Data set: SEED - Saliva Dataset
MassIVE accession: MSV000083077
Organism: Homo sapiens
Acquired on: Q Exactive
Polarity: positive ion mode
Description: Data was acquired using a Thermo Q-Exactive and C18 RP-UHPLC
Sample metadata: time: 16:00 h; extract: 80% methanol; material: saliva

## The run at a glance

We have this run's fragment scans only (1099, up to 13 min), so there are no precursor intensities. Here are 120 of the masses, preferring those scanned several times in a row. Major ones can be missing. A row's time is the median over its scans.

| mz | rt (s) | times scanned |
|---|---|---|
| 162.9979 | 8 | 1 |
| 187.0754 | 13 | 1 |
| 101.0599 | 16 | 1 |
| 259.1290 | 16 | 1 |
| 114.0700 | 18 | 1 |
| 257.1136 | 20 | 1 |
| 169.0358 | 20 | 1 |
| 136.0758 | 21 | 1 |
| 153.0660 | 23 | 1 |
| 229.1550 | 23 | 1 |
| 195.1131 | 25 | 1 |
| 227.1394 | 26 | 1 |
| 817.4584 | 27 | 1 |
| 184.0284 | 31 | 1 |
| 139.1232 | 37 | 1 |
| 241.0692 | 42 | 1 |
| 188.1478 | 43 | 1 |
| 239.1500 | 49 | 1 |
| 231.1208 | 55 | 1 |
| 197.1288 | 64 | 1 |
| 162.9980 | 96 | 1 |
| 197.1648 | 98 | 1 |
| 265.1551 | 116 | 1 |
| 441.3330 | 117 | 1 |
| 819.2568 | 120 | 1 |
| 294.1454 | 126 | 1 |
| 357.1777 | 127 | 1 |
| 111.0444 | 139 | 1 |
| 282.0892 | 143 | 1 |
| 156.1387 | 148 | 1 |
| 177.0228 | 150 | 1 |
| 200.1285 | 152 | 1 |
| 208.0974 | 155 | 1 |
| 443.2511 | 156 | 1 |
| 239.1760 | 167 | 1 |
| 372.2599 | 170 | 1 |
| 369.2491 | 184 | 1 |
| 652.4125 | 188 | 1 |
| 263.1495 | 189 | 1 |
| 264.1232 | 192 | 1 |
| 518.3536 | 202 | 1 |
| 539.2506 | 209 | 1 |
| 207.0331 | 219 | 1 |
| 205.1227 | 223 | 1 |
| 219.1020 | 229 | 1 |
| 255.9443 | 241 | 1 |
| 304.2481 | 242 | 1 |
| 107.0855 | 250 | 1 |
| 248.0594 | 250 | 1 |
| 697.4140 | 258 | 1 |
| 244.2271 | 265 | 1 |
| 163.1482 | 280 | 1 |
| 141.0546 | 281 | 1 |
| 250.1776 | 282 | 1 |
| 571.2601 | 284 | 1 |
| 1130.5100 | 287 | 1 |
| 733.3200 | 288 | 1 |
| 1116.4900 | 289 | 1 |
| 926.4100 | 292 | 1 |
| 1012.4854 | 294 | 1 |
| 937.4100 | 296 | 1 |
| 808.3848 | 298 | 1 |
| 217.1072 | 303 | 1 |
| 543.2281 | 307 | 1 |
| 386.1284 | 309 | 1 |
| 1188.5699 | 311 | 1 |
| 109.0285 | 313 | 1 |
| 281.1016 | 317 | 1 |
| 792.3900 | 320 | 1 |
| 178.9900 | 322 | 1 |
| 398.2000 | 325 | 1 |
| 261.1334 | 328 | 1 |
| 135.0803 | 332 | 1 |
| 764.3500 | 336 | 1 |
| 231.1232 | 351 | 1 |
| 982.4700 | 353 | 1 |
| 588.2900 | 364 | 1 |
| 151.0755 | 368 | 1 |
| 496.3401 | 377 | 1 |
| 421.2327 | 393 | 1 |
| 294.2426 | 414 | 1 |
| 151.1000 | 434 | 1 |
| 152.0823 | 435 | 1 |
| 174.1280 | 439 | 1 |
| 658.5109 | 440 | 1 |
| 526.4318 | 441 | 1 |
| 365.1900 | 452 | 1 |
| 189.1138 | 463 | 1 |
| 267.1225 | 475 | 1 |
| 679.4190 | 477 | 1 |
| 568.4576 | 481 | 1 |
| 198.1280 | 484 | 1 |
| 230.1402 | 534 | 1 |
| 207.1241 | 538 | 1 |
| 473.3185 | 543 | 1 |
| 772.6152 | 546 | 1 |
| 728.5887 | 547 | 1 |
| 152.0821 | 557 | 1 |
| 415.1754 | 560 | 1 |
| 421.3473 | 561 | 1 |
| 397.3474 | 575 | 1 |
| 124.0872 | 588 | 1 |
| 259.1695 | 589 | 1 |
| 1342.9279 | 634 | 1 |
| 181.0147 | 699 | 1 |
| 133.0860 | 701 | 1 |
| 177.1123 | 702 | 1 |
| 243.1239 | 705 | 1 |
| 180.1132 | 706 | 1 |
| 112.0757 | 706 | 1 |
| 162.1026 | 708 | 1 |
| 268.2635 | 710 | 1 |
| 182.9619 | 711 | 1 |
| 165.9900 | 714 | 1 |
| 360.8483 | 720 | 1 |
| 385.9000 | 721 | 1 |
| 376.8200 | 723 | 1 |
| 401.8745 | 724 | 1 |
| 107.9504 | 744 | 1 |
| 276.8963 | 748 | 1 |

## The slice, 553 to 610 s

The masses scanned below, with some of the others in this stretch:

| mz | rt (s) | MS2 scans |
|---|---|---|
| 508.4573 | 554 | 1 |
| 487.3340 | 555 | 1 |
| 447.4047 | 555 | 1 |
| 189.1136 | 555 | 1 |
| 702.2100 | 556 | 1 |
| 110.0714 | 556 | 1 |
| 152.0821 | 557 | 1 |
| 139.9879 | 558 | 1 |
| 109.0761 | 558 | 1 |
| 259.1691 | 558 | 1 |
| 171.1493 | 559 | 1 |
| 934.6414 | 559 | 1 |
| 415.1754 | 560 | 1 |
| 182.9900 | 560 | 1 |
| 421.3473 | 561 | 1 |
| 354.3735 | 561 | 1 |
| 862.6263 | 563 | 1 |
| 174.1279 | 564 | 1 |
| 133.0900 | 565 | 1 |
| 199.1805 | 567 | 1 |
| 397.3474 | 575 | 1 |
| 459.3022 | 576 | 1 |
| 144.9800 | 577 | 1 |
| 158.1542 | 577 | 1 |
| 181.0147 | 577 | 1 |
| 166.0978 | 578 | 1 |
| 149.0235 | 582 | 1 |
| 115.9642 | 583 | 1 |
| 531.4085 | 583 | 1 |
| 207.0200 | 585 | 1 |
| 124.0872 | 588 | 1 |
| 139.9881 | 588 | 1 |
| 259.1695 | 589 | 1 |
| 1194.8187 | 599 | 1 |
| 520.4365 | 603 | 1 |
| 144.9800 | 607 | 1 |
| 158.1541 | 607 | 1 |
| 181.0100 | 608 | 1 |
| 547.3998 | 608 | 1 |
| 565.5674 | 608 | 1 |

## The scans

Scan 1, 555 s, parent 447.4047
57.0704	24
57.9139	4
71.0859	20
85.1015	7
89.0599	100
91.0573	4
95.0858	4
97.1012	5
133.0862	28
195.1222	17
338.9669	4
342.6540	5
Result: Tentatively 2-[2-[2-(2-octadecoxyethoxy)ethoxy]ethoxy]ethanol, CCCCCCCCCCCCCCCCCCOCCOCCOCCOCCO or a related isomer (C26H54O5, [M+H]+). Class: Organooxygen compounds.
Fragment ions:
  57.0704: C4H9+
  71.0859: C5H11+
  85.1015: C6H13+
  95.0858: C7H11+
  97.1012: C7H13+
  195.1222: C8H19O5+

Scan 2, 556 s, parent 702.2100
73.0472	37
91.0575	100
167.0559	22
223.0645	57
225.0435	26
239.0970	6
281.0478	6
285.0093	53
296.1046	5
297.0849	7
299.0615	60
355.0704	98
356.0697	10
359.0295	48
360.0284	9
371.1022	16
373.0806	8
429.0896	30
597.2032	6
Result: Reads as siloxane background ion.

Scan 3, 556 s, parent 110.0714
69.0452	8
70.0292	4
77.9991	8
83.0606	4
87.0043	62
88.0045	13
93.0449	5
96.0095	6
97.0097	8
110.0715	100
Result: Tentative composition C5H8N3+. A better scan would help confirm this.

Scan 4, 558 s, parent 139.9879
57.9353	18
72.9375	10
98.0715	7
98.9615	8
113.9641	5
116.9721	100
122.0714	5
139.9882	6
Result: Likely nickel adduct ion: NiC4H6N2+.

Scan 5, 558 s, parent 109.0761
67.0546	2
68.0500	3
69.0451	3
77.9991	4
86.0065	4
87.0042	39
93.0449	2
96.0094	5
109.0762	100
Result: Ion C6H9N2+, likely [M+H]+ of C6H8N2; structure open.

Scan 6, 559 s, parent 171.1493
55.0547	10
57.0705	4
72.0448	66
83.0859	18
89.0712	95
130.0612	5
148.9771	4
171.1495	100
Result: Ion C9H19N2O+, likely [M+H]+ of C9H18N2O; structure open.
Structure candidates for C9H18N2O [M+H]+, most likely first:
  3-Cyclohexyl-1,1-dimethylurea, CN(C)C(=O)NC1CCCCC1: 0.23
  something else: 0.77
Fragment ions:
  55.0547: C4H7+
  57.0705: C4H9+
  72.0448: C3H6NO+ (loss of C6H13N)
  83.0859: C6H11+ (loss of C3H8N2O)
  89.0712: C3H9N2O+ (loss of C6H10)
  171.1495: C9H19N2O+ (precursor)

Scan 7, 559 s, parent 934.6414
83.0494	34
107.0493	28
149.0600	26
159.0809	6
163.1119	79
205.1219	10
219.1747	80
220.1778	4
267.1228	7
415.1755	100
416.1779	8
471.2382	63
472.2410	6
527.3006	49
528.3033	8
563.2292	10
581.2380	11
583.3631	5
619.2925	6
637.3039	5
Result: Tentatively CC(C)(C)c1cc(CCC(=O)OCC(CO)(COC(=O)CCc2cc(C(C)(C)C)c(O)c(C(C)(C)C)c2)COC(=O)CCc2cc(C(C)(C)C)c(O)c(C(C)(C)C)c2)cc(C(C)(C)C)c1O (C56H84O10, [M+NH4]+).
Structure candidates for C56H84O10 [M+NH4]+, most likely first:
  CC(C)(C)c1cc(CCC(=O)OCC(CO)(COC(=O)CCc2cc(C(C)(C)C)c(O)c(C(C)(C)C)c2)COC(=O)CCc2cc(C(C)(C)C)c(O)c(C(C)(C)C)c2)cc(C(C)(C)C)c1O: 0.67
  something else: 0.33
Fragment ions:
  83.0494: C5H7O+
  107.0493: C7H7O+
  149.0600: C9H9O2+
  159.0809: C11H11O+
  163.1119: C11H15O+
  205.1219: C13H17O2+
  219.1747: C15H23O+
  267.1228: C14H19O5+
  415.1755: C23H27O7+
  471.2382: C27H35O7+
  527.3006: C31H43O7+
  581.2380: C32H37O10+
  583.3631: C35H51O7+
  637.3039: C36H45O10+

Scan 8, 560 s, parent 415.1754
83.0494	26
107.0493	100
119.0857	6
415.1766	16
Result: Tentative formulas, best first: C23H27O7+, score 0.88. Under C23H27O7+: fragment formulas: 119.0857 C9H11+, 107.0493 C7H7O+, 83.0494 C5H7O+. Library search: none.

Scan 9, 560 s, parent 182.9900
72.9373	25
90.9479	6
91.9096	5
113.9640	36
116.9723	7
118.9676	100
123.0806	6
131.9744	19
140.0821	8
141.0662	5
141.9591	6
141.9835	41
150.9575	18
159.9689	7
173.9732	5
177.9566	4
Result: Reads as inorganic or metal-containing ion.

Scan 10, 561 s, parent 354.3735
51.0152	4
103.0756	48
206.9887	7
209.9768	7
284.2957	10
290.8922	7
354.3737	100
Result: Tentative composition C23H48NO+. A better scan would help confirm this.

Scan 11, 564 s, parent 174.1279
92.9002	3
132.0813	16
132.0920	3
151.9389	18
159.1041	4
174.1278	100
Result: The ion is C12H16N+.

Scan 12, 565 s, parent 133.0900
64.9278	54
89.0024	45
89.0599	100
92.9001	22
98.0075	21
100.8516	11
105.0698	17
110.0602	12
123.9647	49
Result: Low-mass fragments fit 105.0698 C8H9+. No formula scored well. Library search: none.

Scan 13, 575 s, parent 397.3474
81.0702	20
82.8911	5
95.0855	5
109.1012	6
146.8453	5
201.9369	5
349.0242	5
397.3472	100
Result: Tentative composition C28H45O+.
Structure candidates for C28H44O [M+H]+, most likely first:
  CC(C)C(C)C=CC(C)C1CCC2C3CC(=O)C45CC4CCC5(C)C3CCC12C: 0.21
  CC(C)C(C)C=CC(C)C1CCC2C3CC(=O)C4CC=CCC4(C)C3CCC12C: 0.12
  CC(C)C(C)C=CC(C)C1C=CC2=C3CCC4CC(O)CCC4(C)C3CCC21C: 0.10
  something else: 0.57
Fragment ions:
  81.0702: C6H9+
  95.0855: C7H11+
  109.1012: C8H13+
  397.3472: C28H45O+ (precursor)

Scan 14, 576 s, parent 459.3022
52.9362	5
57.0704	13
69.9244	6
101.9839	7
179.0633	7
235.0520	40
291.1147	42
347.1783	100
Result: Ion C28H44O3P+, likely [M+H]+ of C28H43O3P; structure open. Class: Benzene and substituted derivatives.
Structure candidates for C28H43O3P [M+H]+, most likely first:
  bis(2,4-ditert-butylphenyl) hydrogen phosphite, CC(C)(C)c1ccc(OP(O)Oc2ccc(C(C)(C)C)cc2C(C)(C)C)c(C(C)(C)C)c1: 0.49
  bis(3,5-ditert-butylphenyl) hydrogen phosphite, CC(C)(C)c1cc(OP(O)Oc2cc(C(C)(C)C)cc(C(C)(C)C)c2)cc(C(C)(C)C)c1: 0.03
  bis(3,4-ditert-butylphenyl) hydrogen phosphite, CC(C)(C)c1ccc(OP(O)Oc2ccc(C(C)(C)C)c(C(C)(C)C)c2)cc1C(C)(C)C: 0.03
  something else: 0.45
Fragment ions:
  57.0704: C4H9+
  235.0520: C12H12O3P+
  291.1147: C16H20O3P+
  347.1783: C20H28O3P+

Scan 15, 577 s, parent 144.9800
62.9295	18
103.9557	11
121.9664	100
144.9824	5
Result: Reads as inorganic or metal-containing ion. A better scan would help confirm this.

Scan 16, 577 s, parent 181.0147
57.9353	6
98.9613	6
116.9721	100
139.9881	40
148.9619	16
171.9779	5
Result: Reads as inorganic or metal-containing ion.

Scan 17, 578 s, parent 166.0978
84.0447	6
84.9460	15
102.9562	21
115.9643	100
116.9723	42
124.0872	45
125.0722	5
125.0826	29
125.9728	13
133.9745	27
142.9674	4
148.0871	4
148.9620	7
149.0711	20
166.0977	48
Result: The ion is C8H12N3O+. A better scan would help confirm this. Some main peaks are unassigned, so the spectrum may be mixed.

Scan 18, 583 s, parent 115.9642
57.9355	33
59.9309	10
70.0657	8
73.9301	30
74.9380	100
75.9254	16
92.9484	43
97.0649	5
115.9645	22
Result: Reads as inorganic or metal-containing ion.

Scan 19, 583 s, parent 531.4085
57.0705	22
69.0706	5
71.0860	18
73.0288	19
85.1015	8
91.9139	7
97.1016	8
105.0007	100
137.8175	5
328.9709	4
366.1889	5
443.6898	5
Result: [M+H]+ of C30H58O5S; probably CCCCCCCCCCCCOC(=O)CCSCCC(=O)OCCCCCCC(O)CCCCC or a near isomer.
Fragment ions:
  57.0705: C4H9+
  69.0706: C5H9+
  71.0860: C5H11+
  73.0288: C3H5O2+
  85.1015: C6H13+
  97.1016: C7H13+
  105.0007: C3H5O2S+

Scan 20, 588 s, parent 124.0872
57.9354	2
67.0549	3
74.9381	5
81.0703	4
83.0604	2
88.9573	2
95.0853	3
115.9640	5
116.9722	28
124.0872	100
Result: Reads as inorganic or metal-containing ion.

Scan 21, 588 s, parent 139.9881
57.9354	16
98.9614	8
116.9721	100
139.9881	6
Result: Reads as inorganic or metal-containing ion.

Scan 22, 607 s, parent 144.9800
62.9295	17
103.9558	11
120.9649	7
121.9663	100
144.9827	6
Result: Reads as inorganic or metal-containing ion.

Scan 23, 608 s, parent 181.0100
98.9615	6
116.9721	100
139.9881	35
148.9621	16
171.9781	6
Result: Reads as inorganic or metal-containing ion.

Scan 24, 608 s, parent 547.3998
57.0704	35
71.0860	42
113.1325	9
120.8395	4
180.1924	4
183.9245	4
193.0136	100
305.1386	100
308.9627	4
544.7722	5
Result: Ion C33H55O6+, likely [M+H]+ of C33H54O6; structure open. Class: Benzene and substituted derivatives.
Fragment ions:
  57.0704: C4H9+
  71.0860: C5H11+
  113.1325: C8H17+
  193.0136: C9H5O5+
  305.1386: C17H21O5+

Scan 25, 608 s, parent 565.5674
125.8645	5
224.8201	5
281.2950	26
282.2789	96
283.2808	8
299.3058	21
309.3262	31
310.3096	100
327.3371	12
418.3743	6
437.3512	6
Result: The ion is C36H73N2O2+. Class: Fatty Acyls.
Fragment ions:
  281.2950: C18H37N2+
  282.2789: C18H36NO+
  299.3058: C18H39N2O+
  309.3262: C20H41N2+
  327.3371: C20H43N2O+

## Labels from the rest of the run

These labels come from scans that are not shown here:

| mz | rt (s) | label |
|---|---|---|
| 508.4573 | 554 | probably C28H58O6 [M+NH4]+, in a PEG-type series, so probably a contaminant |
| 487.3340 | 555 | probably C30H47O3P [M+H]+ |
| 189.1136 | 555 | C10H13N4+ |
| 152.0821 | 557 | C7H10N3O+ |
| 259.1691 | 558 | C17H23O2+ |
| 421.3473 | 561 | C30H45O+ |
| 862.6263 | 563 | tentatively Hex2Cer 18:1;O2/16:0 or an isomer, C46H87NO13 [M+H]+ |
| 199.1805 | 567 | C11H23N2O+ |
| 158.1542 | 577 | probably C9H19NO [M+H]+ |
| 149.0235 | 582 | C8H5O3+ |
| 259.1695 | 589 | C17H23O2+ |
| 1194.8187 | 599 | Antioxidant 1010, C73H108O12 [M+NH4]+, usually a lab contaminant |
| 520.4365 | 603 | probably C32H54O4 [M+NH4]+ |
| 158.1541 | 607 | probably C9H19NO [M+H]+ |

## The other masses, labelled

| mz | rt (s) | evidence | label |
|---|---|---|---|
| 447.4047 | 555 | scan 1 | tentatively 2-[2-[2-(2-octadecoxyethoxy)ethoxy]ethoxy]ethanol or an isomer, C26H54O5 [M+H]+, usually a lab contaminant |
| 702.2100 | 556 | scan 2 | probably a siloxane background ion |
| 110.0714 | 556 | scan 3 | tentatively C5H8N3+ |
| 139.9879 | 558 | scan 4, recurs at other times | probably a nickel adduct ion (perhaps background, or a peak's tail) |
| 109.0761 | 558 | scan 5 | probably C6H8N2 [M+H]+ |
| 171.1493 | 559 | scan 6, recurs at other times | probably C9H18N2O [M+H]+ (perhaps background, or a peak's tail) |
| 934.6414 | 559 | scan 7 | tentatively CC(C)(C)c1cc(CCC(=O)OCC(CO)(COC(=O)CCc2cc(C(C)(C)C)c(O)c(C(C)(C)C)c2)COC(=O)CCc2cc(C(C)(C)C)c(O)c(C(C)(C)C)c2)cc(C(C)(C)C)c1O, C56H84O10 [M+NH4]+, usually a lab contaminant |
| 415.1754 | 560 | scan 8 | no label |
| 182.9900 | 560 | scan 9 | probably an inorganic or metal-containing ion |
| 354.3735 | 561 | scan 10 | tentatively C23H48NO+ |
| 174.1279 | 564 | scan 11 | probably C12H16N+ |
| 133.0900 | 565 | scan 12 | no label |
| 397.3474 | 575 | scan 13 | tentatively C28H45O+ |
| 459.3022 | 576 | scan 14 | probably C28H43O3P [M+H]+ |
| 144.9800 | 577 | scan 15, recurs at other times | probably an inorganic or metal-containing ion (perhaps background, or a peak's tail) |
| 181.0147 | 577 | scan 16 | probably an inorganic or metal-containing ion |
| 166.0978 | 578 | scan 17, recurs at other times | probably C8H12N3O+ (the spectrum may be mixed) (perhaps background, or a peak's tail) |
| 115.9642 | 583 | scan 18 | probably an inorganic or metal-containing ion |
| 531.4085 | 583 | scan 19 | likely CCCCCCCCCCCCOC(=O)CCSCCC(=O)OCCCCCCC(O)CCCCC or an isomer, C30H58O5S [M+H]+, usually a lab contaminant |
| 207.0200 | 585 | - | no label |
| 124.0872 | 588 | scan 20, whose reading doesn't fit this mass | no label |
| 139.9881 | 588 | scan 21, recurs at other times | probably an inorganic or metal-containing ion (perhaps background, or a peak's tail) |
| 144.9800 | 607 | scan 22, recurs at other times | probably an inorganic or metal-containing ion (perhaps background, or a peak's tail) |
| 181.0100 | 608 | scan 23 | probably an inorganic or metal-containing ion |
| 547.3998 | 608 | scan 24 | probably C33H54O6 [M+H]+ |
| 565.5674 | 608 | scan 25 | C36H73N2O2+ |